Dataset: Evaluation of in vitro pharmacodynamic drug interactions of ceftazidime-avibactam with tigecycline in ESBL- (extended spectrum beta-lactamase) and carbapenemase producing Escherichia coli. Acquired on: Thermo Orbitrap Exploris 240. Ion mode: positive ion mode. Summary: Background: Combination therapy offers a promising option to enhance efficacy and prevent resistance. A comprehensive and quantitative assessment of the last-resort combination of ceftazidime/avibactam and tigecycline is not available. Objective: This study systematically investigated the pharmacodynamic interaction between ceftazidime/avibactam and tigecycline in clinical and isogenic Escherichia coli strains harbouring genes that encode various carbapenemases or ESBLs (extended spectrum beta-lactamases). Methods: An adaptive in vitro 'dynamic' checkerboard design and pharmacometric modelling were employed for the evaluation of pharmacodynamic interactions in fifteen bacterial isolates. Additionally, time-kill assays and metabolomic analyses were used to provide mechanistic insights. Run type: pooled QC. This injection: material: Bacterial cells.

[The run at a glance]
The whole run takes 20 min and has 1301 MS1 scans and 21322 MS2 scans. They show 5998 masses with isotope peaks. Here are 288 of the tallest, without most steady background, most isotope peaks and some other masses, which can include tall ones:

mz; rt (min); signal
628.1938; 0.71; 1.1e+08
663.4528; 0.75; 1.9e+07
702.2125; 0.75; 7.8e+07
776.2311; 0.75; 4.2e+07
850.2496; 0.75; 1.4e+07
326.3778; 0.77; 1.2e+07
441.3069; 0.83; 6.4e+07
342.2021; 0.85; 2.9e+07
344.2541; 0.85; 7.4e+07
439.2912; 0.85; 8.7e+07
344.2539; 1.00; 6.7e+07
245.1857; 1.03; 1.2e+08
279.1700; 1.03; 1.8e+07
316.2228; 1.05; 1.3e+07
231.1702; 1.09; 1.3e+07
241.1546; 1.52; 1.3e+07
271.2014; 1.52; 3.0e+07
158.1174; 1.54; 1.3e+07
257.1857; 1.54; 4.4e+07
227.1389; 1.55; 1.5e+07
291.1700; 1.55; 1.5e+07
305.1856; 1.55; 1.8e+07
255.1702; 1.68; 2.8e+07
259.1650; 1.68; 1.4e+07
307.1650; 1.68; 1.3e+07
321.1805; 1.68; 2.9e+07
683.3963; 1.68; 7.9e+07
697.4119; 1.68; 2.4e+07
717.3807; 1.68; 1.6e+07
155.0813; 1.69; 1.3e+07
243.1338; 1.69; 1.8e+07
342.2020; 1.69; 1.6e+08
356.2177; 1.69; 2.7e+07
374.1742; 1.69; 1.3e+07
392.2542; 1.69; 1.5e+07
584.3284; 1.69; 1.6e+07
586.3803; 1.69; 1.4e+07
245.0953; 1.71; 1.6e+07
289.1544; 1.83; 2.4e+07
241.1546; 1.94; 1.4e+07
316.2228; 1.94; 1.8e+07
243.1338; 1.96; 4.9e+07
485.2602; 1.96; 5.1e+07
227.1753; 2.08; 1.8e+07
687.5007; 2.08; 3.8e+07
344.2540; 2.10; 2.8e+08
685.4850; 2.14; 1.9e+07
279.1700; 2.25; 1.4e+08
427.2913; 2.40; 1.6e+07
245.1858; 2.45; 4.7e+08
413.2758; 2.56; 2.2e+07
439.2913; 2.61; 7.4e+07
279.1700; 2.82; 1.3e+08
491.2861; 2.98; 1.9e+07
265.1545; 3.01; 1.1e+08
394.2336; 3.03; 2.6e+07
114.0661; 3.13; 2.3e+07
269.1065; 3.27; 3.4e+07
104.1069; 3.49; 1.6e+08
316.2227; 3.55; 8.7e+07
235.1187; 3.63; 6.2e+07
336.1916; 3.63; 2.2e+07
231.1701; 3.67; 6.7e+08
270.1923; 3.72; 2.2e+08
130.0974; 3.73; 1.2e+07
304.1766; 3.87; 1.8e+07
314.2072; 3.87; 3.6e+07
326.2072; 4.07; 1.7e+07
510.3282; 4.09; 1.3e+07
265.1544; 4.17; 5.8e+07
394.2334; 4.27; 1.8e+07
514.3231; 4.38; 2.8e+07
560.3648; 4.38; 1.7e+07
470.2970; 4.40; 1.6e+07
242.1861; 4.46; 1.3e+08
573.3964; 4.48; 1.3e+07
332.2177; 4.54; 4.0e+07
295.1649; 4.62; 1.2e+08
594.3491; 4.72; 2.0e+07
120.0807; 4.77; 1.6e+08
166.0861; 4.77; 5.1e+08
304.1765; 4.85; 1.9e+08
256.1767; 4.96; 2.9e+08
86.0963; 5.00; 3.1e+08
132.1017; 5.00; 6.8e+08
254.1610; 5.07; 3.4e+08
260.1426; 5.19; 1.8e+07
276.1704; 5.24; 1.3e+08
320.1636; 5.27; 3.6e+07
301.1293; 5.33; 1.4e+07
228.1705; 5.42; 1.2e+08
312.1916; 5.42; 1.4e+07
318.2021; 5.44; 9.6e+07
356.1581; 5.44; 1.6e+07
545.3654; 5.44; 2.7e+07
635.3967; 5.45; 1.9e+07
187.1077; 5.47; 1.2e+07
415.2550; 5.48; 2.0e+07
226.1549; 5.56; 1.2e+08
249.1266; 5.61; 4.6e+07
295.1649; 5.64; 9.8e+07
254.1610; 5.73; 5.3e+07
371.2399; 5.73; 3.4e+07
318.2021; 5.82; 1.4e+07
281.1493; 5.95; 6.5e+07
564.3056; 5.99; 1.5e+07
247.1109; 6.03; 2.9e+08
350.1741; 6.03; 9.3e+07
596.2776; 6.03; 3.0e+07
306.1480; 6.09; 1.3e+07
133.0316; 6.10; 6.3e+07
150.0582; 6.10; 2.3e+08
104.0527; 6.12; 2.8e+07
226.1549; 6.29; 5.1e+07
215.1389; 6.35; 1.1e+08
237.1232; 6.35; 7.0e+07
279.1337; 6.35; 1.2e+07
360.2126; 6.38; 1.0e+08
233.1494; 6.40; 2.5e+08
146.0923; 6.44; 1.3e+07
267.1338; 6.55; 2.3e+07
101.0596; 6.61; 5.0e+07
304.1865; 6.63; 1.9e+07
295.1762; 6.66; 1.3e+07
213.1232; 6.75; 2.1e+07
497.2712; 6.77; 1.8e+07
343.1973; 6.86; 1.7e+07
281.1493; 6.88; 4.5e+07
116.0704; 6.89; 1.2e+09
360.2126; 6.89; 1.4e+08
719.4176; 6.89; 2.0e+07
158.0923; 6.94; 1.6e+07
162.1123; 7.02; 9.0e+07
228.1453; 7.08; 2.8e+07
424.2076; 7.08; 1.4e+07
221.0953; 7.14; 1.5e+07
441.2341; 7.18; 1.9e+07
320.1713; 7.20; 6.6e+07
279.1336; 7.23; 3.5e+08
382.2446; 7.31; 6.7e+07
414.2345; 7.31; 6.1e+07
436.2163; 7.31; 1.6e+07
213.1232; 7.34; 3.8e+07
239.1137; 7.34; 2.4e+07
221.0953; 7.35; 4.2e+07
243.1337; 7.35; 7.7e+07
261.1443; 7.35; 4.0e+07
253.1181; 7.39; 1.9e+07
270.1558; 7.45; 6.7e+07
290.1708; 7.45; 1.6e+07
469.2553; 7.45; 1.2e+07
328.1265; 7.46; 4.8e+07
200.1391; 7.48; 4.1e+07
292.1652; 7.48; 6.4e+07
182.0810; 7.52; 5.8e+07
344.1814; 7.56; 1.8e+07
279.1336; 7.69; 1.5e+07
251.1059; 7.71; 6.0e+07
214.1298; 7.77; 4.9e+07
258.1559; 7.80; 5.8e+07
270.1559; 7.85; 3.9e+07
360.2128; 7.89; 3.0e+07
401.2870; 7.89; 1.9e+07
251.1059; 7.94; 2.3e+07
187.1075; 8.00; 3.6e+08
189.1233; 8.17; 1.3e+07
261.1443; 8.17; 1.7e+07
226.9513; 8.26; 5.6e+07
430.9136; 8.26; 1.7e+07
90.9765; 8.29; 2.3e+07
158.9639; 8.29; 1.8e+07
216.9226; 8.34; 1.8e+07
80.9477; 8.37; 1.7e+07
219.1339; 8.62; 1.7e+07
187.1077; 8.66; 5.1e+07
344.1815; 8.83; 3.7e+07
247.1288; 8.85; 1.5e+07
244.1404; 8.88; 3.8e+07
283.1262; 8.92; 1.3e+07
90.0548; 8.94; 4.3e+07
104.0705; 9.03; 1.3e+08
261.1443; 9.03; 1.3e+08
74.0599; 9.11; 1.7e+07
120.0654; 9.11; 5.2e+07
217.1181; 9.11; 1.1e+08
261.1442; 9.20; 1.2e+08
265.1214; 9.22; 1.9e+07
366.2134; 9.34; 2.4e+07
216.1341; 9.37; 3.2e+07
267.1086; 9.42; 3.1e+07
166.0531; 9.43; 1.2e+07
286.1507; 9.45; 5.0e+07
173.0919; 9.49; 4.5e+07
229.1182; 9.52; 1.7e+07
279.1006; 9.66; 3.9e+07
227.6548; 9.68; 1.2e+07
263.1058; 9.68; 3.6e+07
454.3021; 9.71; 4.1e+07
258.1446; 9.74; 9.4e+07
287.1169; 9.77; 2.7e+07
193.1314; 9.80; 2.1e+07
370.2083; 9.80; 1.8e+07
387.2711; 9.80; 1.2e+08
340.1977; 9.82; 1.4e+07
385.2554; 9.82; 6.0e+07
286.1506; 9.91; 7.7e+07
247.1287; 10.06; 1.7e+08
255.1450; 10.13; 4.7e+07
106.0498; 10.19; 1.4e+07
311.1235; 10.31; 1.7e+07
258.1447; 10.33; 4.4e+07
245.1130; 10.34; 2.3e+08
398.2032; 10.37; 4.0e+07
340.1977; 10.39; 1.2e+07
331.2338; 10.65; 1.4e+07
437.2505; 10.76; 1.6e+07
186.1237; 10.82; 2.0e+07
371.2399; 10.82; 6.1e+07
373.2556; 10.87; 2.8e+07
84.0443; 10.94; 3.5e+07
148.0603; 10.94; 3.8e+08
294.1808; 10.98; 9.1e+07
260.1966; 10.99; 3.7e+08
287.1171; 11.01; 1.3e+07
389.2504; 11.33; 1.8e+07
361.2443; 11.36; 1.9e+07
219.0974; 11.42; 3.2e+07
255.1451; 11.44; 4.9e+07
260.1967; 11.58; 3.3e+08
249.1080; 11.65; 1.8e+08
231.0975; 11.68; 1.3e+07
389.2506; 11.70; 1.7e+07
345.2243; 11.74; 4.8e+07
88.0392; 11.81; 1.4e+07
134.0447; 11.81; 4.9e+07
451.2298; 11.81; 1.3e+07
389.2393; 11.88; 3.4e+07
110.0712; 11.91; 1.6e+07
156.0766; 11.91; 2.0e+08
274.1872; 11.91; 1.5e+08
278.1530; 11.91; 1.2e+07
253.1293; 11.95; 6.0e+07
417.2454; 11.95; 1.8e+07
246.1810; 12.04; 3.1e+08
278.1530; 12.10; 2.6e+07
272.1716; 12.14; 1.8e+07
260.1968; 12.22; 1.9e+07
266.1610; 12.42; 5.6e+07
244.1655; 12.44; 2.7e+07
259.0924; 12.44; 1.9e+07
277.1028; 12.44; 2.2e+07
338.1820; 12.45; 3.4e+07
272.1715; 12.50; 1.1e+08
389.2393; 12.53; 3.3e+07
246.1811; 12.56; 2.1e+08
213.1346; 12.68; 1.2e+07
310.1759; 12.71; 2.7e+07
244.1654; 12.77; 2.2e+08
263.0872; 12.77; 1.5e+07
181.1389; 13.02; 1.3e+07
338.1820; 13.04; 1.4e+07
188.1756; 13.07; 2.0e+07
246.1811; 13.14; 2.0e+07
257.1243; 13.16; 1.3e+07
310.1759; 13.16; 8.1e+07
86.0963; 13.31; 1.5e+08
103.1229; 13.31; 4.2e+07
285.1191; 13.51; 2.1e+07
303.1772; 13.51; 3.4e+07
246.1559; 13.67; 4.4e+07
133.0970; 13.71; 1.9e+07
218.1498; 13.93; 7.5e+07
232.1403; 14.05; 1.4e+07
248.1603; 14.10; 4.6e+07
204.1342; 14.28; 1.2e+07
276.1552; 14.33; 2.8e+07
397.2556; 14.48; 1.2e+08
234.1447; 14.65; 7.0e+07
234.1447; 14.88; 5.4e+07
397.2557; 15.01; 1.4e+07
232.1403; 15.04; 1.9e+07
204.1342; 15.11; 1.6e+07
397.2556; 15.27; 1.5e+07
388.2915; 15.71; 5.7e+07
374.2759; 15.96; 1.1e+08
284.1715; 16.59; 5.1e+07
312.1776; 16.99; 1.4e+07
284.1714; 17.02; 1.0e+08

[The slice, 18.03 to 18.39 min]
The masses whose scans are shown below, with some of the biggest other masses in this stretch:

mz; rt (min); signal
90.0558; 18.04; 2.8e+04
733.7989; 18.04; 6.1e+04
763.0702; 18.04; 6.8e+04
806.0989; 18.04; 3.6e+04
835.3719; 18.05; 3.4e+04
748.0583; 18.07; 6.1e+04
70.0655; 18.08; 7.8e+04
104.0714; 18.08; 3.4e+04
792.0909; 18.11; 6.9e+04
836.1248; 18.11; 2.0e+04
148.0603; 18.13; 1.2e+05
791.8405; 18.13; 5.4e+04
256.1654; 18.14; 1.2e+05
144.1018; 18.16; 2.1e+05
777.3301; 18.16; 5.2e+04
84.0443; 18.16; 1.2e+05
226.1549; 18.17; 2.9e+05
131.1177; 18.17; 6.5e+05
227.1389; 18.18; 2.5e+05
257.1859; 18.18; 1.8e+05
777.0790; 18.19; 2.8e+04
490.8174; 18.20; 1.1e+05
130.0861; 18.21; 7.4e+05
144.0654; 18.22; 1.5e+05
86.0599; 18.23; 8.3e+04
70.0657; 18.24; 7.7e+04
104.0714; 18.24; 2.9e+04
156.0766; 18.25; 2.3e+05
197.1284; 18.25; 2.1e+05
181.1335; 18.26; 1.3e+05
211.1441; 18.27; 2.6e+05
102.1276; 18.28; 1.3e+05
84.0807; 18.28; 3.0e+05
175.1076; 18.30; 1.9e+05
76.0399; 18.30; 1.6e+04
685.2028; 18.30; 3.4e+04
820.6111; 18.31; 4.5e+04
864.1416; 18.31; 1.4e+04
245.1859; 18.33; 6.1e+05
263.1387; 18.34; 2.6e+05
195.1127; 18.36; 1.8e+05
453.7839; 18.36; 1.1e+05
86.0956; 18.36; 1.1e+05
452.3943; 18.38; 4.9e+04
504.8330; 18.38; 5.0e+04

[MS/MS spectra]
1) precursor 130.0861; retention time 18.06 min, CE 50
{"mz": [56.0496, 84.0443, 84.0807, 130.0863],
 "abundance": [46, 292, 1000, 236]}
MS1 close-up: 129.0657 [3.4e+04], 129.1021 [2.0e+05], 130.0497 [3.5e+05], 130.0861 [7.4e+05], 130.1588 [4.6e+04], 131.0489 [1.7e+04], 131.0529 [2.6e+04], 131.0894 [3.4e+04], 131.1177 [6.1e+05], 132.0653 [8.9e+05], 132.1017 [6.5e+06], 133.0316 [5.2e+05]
Ion C6H12NO2+, likely [M+H]+ of C6H11NO2; structure open. Class: Carboxylic acids and derivatives.
Peaks:
  130.0863 = C6H12NO2+ precursor
  84.0807 = C5H10N+ loss of CH2O2
  84.0443 = C4H6NO+ loss of C2H6O
  56.0496 = C3H6N+ loss of C3H6O2
Possible structures for C6H11NO2 [M+H]+ (probability):
  Pipecolic acid, O=C(O)C1CCCCN1, p=0.35
  none of these, p=0.65

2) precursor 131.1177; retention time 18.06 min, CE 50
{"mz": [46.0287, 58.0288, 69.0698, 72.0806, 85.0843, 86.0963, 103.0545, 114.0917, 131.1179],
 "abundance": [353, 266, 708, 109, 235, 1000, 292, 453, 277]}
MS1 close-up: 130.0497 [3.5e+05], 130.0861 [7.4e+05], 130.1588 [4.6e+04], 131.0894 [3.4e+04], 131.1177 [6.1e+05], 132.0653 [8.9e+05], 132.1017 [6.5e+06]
Ion C6H15N2O+, likely [M+H]+ of C6H14N2O; structure open.
Peaks:
  131.1179 = C6H15N2O+ precursor
  114.0917 = C6H12NO+ loss of NH3
  86.0963 = C5H12N+ loss of CH3NO
  72.0806 = C4H10N+ loss of C2H5NO
  69.0698 = C5H9+ loss of CH6N2O
  58.0288 = C2H4NO+ loss of C4H11N
  46.0287 = CH4NO+ loss of C5H11N
Possible structures for C6H14N2O [M+H]+ (probability):
  N-(5-aminopentyl)formamide, NCCCCCNC=O, p=0.45
  none of these, p=0.55

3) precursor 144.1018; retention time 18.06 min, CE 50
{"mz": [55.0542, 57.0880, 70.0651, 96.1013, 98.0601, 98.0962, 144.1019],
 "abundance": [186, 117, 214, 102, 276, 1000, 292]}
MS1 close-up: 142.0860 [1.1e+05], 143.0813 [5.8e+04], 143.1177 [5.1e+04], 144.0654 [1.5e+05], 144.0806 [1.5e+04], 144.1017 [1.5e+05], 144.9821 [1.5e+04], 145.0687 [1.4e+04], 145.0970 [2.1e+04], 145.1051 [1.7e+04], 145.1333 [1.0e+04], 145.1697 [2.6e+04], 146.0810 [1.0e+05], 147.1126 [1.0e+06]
The ion is C7H14NO2+.
Peaks:
  144.1019 = C7H14NO2+ precursor
  98.0962 = C6H12N+ loss of CH2O2
  98.0601 = C5H8NO+ loss of C2H6O
  70.0651 = C4H8N+ loss of C3H6O2
  55.0542 = C4H7+ loss of C3H7NO2

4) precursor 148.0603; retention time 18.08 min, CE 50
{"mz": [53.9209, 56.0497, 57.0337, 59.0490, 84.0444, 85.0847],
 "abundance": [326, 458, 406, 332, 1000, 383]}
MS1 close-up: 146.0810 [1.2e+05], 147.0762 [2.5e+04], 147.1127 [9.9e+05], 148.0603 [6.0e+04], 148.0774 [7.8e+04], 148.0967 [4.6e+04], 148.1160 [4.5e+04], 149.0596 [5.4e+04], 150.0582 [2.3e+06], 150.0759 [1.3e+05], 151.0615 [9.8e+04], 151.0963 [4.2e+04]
Ion C5H10NO4+, likely [M+H]+ of C5H9NO4; structure open. Class: Carboxylic acids and derivatives.
Peaks:
  84.0444 = C4H6NO+ loss of CH2O2 + H2O
  59.0490 = C3H7O+ loss of C2H3NO3
  57.0337 = C3H5O+ loss of C2H5NO3
  56.0497 = C3H6N+ loss of C2H4O4
Possible structures for C5H9NO4 [M+H]+ (probability):
  glutamic acid, NC(CCC(=O)O)C(=O)O, p=0.35
  4-Hydroxyglutamate semialdehyde, NC(CC(O)C=O)C(=O)O, p=0.03
  none of these, p=0.62

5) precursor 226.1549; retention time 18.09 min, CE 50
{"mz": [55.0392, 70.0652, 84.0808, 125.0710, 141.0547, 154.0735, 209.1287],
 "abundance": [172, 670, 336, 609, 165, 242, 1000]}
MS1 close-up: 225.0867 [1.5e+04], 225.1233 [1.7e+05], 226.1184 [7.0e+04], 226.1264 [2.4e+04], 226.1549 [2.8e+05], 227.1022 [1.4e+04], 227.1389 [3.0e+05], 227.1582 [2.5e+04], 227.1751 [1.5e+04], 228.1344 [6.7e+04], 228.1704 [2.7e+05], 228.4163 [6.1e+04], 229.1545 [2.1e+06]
Ion C11H20N3O2+, likely [M+H]+ of C11H19N3O2; structure open. Class: Carboxylic acids and derivatives.
Peaks:
  209.1287 = C11H17N2O2+ loss of NH3
  154.0735 = C7H10N2O2+•
  125.0710 = C6H9N2O+
  84.0808 = C5H10N+
  70.0652 = C4H8N+

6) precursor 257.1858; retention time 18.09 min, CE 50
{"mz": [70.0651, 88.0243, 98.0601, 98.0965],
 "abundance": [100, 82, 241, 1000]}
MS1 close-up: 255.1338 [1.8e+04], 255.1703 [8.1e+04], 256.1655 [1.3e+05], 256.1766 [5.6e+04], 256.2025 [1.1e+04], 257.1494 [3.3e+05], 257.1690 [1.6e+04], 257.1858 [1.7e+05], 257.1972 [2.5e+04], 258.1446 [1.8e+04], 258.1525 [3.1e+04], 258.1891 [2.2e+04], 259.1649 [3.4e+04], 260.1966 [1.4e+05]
The ion is C13H25N2O3+.
Peaks:
  98.0965 = C6H12N+
  98.0601 = C5H8NO+
  70.0651 = C4H8N+

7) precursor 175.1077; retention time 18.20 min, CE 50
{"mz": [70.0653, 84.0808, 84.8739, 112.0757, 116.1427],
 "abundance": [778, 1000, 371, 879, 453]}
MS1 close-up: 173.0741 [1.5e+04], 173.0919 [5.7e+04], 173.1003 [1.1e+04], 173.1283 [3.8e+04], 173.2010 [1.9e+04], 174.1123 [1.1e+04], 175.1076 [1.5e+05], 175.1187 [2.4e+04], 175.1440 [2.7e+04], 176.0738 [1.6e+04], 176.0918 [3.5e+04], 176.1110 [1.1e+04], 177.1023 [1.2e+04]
Ion C7H15N2O3+, likely [M+H]+ of C7H14N2O3; structure open. Class: Carboxylic acids and derivatives.
Peaks:
  112.0757 = C6H10NO+ loss of CH5NO2
  84.0808 = C5H10N+ loss of C2H5NO3
  70.0653 = C4H8N+
Possible structures for C7H14N2O3 [M+H]+ (probability):
  N-epsilon-Formyl-L-lysine, NC(CCCCNC=O)C(=O)O, p=0.10
  CC(CCNC=O)C(N)C(=O)O (in silico), p=0.07
  2,5-diamino-6-oxoheptanoic acid, CC(=O)C(N)CCC(N)C(=O)O, p=0.03
  none of these, p=0.80

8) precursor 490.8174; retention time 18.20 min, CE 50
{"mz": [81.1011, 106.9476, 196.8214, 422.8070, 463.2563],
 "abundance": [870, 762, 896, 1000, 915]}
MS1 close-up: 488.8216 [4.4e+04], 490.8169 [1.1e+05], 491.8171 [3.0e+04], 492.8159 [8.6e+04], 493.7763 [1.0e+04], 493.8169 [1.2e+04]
Reads as inorganic or metal-containing ion. A better scan would help confirm this.

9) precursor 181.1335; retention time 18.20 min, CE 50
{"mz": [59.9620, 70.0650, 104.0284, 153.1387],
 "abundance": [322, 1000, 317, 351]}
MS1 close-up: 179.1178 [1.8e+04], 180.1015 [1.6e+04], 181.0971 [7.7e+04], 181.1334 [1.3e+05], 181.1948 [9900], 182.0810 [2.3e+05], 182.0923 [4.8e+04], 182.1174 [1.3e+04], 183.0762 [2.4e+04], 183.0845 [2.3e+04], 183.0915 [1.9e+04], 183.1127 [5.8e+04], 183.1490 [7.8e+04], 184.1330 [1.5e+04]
Ion C10H17N2O+, likely [M+H]+ of C10H16N2O; structure open.
Peaks:
  153.1387 = C9H17N2+ loss of CO
  70.0650 = C4H8N+
Possible structures for C10H16N2O [M+H]+ (probability):
  2-(3,4-dihydro-2H-pyrrol-4-yl)piperidine-1-carbaldehyde, O=CN1CCCCC1C1C=NCC1, p=0.15
  none of these, p=0.85

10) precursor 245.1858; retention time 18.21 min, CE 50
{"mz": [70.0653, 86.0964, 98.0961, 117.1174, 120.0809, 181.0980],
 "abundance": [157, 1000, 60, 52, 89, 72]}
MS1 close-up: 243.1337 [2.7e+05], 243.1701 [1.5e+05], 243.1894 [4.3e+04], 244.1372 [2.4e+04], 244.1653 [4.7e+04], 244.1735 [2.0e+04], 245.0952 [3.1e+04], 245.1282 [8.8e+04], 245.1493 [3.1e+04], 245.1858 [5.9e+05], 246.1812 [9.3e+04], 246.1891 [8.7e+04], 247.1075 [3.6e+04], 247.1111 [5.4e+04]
Tentatively H-Leu-Ile-OH, CCC(C)C(NC(=O)C(N)CC(C)C)C(=O)O or a related isomer (C12H24N2O3, [M+H]+). Class: Carboxylic acids and derivatives.
Peaks:
  120.0809 = C8H10N+
  98.0961 = C6H12N+
  86.0964 = C5H12N+
  70.0653 = C4H8N+

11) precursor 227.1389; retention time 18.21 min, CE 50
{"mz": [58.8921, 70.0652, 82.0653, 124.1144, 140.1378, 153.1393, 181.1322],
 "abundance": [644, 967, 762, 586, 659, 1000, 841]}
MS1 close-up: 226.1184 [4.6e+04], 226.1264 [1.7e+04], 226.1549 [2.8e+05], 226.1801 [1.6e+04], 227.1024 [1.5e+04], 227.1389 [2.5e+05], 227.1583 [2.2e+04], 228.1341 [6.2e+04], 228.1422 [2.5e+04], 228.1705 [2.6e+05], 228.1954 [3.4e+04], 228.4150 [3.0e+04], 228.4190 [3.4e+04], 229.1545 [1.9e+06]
The ion is C11H19N2O3+. A better scan would help confirm this.

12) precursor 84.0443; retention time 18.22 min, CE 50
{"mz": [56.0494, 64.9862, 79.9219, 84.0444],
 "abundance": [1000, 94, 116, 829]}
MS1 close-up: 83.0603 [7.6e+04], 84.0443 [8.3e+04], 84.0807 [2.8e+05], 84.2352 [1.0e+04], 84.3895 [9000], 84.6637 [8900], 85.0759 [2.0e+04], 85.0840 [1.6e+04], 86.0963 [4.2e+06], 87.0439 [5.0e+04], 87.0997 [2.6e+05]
Ion C4H6NO+, likely [M+H]+ of C4H5NO; structure open. The spectrum may be mixed.
Peaks:
  84.0444 = C4H6NO+ precursor
  56.0494 = C3H6N+ loss of CO

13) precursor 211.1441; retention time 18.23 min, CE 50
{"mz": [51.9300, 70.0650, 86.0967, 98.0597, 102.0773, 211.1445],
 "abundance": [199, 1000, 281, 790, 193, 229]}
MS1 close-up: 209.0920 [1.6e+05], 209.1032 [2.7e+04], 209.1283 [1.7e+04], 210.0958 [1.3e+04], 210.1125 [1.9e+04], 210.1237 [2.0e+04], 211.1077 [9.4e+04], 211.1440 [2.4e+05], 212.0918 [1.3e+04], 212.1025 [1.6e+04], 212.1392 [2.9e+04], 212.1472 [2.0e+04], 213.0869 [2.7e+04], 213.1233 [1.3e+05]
Ion C11H19N2O2+, likely [M+H]+ of C11H18N2O2; structure open. Class: Carboxylic acids and derivatives.
Peaks:
  211.1445 = C11H19N2O2+ precursor
  98.0597 = C5H8NO+
  86.0967 = C5H12N+
  70.0650 = C4H8N+
Possible structures for C11H18N2O2 [M+H]+ (probability):
  Cyclo(proline-leucine), CC(C)CC1NC(=O)C2CCCN2C1=O, p=0.14
  none of these, p=0.86

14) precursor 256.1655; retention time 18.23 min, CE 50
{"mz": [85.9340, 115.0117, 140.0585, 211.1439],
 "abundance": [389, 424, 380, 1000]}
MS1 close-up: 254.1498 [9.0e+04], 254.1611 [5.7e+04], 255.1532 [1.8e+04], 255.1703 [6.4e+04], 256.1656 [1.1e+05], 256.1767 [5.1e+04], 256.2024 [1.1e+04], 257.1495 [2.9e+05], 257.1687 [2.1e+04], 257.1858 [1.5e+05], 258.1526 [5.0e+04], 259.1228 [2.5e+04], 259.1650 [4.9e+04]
The ion is C12H22N3O3+. Class: Carboxylic acids and derivatives. A better scan would help confirm this.
Peaks:
  211.1439 = C11H19N2O2+ loss of CH3NO
  140.0585 = C6H8N2O2+•

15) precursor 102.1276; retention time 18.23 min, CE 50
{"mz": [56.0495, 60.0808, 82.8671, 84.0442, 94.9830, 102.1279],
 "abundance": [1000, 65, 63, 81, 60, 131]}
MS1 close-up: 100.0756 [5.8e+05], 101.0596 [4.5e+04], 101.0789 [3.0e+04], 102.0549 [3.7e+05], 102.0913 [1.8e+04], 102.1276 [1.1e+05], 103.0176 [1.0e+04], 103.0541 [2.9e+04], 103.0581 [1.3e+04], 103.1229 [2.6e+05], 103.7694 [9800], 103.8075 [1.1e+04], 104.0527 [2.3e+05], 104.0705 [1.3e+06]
The ion is C6H16N+. The spectrum may be mixed.

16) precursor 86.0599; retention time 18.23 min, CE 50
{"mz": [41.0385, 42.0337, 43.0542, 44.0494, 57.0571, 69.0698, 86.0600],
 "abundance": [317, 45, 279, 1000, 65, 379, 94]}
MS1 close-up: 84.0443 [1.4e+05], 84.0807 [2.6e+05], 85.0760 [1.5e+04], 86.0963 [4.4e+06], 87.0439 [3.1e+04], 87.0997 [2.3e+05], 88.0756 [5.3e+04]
Ion C4H8NO+, likely [M+H]+ of C4H7NO; structure open. The spectrum may be mixed.
Peaks:
  86.0600 = C4H8NO+ precursor
  44.0494 = C2H6N+ loss of C2H2O
  43.0542 = C3H7+ loss of HNCO
  42.0337 = C2H4N+ loss of C2H4O
  41.0385 = C3H5+ loss of CH3NO
Possible structures for C4H7NO [M+H]+ (probability):
  pyrrolidin-3-one, O=C1CCNC1, p=0.10
  2-methylazetidin-3-one, CC1NCC1=O, p=0.03
  none of these, p=0.87

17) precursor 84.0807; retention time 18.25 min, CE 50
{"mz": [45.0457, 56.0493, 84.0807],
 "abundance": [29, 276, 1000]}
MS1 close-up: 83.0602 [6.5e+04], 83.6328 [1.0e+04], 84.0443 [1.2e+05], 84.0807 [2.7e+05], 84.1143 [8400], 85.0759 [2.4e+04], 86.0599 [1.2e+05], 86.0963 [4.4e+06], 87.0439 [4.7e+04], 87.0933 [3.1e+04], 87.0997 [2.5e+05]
Ion C5H10N+, likely [M+H]+ of C5H9N; structure open. A better scan would help confirm this.
Peaks:
  84.0807 = C5H10N+ precursor
  56.0493 = C3H6N+ loss of C2H4
Possible structures (probability):
  Pentanenitrile, CCCCC#N as [M+H]+, p=0.17
  Prolinol, OCC1CCCN1 as [M+H-H2O]+, p=0.03
  none of these, p=0.80

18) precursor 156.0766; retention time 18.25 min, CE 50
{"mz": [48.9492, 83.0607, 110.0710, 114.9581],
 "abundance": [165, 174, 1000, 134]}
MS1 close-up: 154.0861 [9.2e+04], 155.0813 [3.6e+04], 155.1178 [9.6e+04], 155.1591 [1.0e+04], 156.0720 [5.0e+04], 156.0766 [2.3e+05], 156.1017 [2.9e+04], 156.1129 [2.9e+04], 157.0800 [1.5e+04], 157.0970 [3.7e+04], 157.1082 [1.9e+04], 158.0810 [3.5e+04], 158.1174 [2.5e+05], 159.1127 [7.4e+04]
Ion C6H10N3O2+, likely [M+H]+ of C6H9N3O2; structure open. Class: Carboxylic acids and derivatives.
Peaks:
  110.0710 = C5H8N3+ loss of CH2O2
  83.0607 = C4H7N2+ loss of C2H3NO2
Possible structures for C6H9N3O2 [M+H]+ (probability):
  histidine, NC(Cc1c[nH]cn1)C(=O)O, p=0.37
  none of these, p=0.63

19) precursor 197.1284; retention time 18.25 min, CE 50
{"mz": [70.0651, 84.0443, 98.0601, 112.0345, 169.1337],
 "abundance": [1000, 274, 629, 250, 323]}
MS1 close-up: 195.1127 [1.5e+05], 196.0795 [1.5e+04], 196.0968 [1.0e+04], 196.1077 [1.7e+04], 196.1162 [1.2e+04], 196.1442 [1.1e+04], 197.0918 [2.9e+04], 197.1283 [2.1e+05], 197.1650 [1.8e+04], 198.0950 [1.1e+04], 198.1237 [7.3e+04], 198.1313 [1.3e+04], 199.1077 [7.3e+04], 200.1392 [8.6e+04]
Ion C10H17N2O2+, likely [M+H]+ of C10H16N2O2; structure open.
Peaks:
  169.1337 = C9H17N2O+ loss of CO
  98.0601 = C5H8NO+ loss of C5H9NO
  84.0443 = C4H6NO+
  70.0651 = C4H8N+
Possible structures for C10H18N2O3 [M+H-H2O]+ (probability):
  Valylproline, CC(C)C(N)C(=O)N1CCCC1C(=O)O, p=0.15
  none of these, p=0.85

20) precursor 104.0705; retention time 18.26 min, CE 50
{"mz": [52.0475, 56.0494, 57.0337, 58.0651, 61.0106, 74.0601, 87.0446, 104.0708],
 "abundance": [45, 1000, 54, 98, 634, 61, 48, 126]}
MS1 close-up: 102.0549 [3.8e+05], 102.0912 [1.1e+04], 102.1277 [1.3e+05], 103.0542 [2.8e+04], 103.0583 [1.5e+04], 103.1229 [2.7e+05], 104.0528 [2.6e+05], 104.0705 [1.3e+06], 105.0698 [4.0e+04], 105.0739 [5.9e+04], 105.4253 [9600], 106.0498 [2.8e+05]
Ion C4H10NO2+, likely [M+H]+ of C4H9NO2; structure open.
Peaks:
  104.0708 = C4H10NO2+ precursor
  87.0446 = C4H7O2+ loss of NH3
  74.0601 = C3H8NO+ loss of CH2O
  58.0651 = C3H8N+ loss of CH2O2
  57.0337 = C3H5O+ loss of CH5NO
  56.0494 = C3H6N+ loss of CH4O2
Possible structures for C4H9NO2 [M+H]+ (probability):
  (3-aminooxetan-3-yl)methanol, NC1(CO)COC1, p=0.11
  none of these, p=0.89

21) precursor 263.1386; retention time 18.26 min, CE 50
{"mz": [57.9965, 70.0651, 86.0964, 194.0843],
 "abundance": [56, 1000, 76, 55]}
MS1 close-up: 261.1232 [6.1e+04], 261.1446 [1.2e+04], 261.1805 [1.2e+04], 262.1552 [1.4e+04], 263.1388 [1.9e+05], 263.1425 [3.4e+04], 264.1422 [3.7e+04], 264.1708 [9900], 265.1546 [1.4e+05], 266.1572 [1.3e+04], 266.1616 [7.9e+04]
Ion C14H19N2O3+, likely [M+H]+ of C14H18N2O3; structure open.
Peaks:
  86.0964 = C5H12N+
  70.0651 = C4H8N+

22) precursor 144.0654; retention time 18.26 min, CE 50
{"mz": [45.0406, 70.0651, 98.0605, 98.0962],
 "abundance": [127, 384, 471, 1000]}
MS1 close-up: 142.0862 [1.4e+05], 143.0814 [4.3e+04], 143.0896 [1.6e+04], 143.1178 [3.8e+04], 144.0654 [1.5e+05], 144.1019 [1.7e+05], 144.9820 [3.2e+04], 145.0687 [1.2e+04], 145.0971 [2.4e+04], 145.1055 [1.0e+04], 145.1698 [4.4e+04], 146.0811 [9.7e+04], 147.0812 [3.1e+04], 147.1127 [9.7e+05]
The ion is C6H10NO3+. Some main peaks are unassigned, so the spectrum may be mixed. The spectrum may be mixed.

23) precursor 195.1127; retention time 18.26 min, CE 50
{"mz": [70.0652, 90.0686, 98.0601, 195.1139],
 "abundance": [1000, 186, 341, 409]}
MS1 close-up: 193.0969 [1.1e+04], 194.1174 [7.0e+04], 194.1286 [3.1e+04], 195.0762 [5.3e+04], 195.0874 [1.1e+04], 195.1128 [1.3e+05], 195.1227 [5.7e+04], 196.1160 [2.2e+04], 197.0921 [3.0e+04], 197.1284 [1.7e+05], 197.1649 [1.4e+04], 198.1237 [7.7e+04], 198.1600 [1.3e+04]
Ion C10H15N2O2+, likely [M+H]+ of C10H14N2O2; structure open.
Peaks:
  195.1139 = C10H15N2O2+ precursor
  98.0601 = C5H8NO+ loss of C5H7NO
  70.0652 = C4H8N+
Possible structures for C10H14N2O2 [M+H]+ (probability):
  O=C1C2CCCN2C(=O)C2CCCN12, p=0.23
  none of these, p=0.77

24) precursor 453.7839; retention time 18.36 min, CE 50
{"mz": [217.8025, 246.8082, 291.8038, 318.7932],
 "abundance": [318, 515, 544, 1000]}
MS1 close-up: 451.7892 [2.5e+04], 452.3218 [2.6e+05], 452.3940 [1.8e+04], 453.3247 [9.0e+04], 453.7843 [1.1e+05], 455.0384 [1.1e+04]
Reads as inorganic or metal-containing ion.

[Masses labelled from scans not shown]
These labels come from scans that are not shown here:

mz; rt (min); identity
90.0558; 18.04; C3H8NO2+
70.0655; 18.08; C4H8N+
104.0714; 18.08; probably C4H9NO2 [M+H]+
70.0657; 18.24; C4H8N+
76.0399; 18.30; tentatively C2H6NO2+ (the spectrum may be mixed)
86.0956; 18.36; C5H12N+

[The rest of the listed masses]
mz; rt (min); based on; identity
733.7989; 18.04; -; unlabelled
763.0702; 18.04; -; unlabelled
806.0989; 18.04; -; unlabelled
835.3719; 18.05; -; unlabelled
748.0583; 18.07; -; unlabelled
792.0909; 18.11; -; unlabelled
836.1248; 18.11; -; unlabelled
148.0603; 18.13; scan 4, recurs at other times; probably C5H9NO4 [M+H]+ (perhaps background, or a peak's tail)
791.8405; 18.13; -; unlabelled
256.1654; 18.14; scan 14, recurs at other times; probably C12H22N3O3+ (perhaps background, or a peak's tail)
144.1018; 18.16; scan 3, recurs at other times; C7H14NO2+ (perhaps background, or a peak's tail)
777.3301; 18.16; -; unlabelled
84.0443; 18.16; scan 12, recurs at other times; probably C4H5NO [M+H]+ (the spectrum may be mixed) (perhaps background, or a peak's tail)
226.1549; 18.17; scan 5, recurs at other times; probably C11H19N3O2 [M+H]+ (perhaps background, or a peak's tail)
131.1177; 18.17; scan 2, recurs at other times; probably C6H14N2O [M+H]+ (perhaps background, or a peak's tail)
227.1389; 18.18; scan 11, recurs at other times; probably C11H19N2O3+ (perhaps background, or a peak's tail)
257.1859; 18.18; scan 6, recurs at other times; C13H25N2O3+ (perhaps background, or a peak's tail)
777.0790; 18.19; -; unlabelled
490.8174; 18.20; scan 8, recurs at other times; probably an inorganic or metal-containing ion (perhaps background, or a peak's tail)
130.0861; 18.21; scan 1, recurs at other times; probably C6H11NO2 [M+H]+ (perhaps background, or a peak's tail)
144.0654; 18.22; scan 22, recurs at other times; probably C6H10NO3+ (the spectrum may be mixed) (perhaps background, or a peak's tail)
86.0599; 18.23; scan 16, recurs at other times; probably C4H7NO [M+H]+ (the spectrum may be mixed) (perhaps background, or a peak's tail)
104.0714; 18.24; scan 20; probably C4H9NO2 [M+H]+
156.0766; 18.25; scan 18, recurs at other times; probably C6H9N3O2 [M+H]+ (perhaps background, or a peak's tail)
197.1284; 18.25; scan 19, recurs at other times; probably C10H16N2O2 [M+H]+ (perhaps background, or a peak's tail)
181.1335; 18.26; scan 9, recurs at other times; probably C10H16N2O [M+H]+ (perhaps background, or a peak's tail)
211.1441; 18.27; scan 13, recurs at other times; probably C11H18N2O2 [M+H]+ (perhaps background, or a peak's tail)
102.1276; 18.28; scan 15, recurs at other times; probably C6H16N+ (the spectrum may be mixed) (perhaps background, or a peak's tail)
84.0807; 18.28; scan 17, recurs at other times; probably C5H9N [M+H]+ (perhaps background, or a peak's tail)
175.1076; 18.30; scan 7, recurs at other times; probably C7H14N2O3 [M+H]+ (perhaps background, or a peak's tail)
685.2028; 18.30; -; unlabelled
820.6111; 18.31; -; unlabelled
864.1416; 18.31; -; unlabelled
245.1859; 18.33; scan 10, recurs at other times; tentatively H-Leu-Ile-OH or an isomer, C12H24N2O3 [M+H]+ (perhaps background, or a peak's tail)
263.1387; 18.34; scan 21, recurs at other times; probably C14H18N2O3 [M+H]+ (perhaps background, or a peak's tail)
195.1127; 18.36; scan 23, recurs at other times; probably C10H14N2O2 [M+H]+ (perhaps background, or a peak's tail)
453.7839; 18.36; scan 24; probably an inorganic or metal-containing ion
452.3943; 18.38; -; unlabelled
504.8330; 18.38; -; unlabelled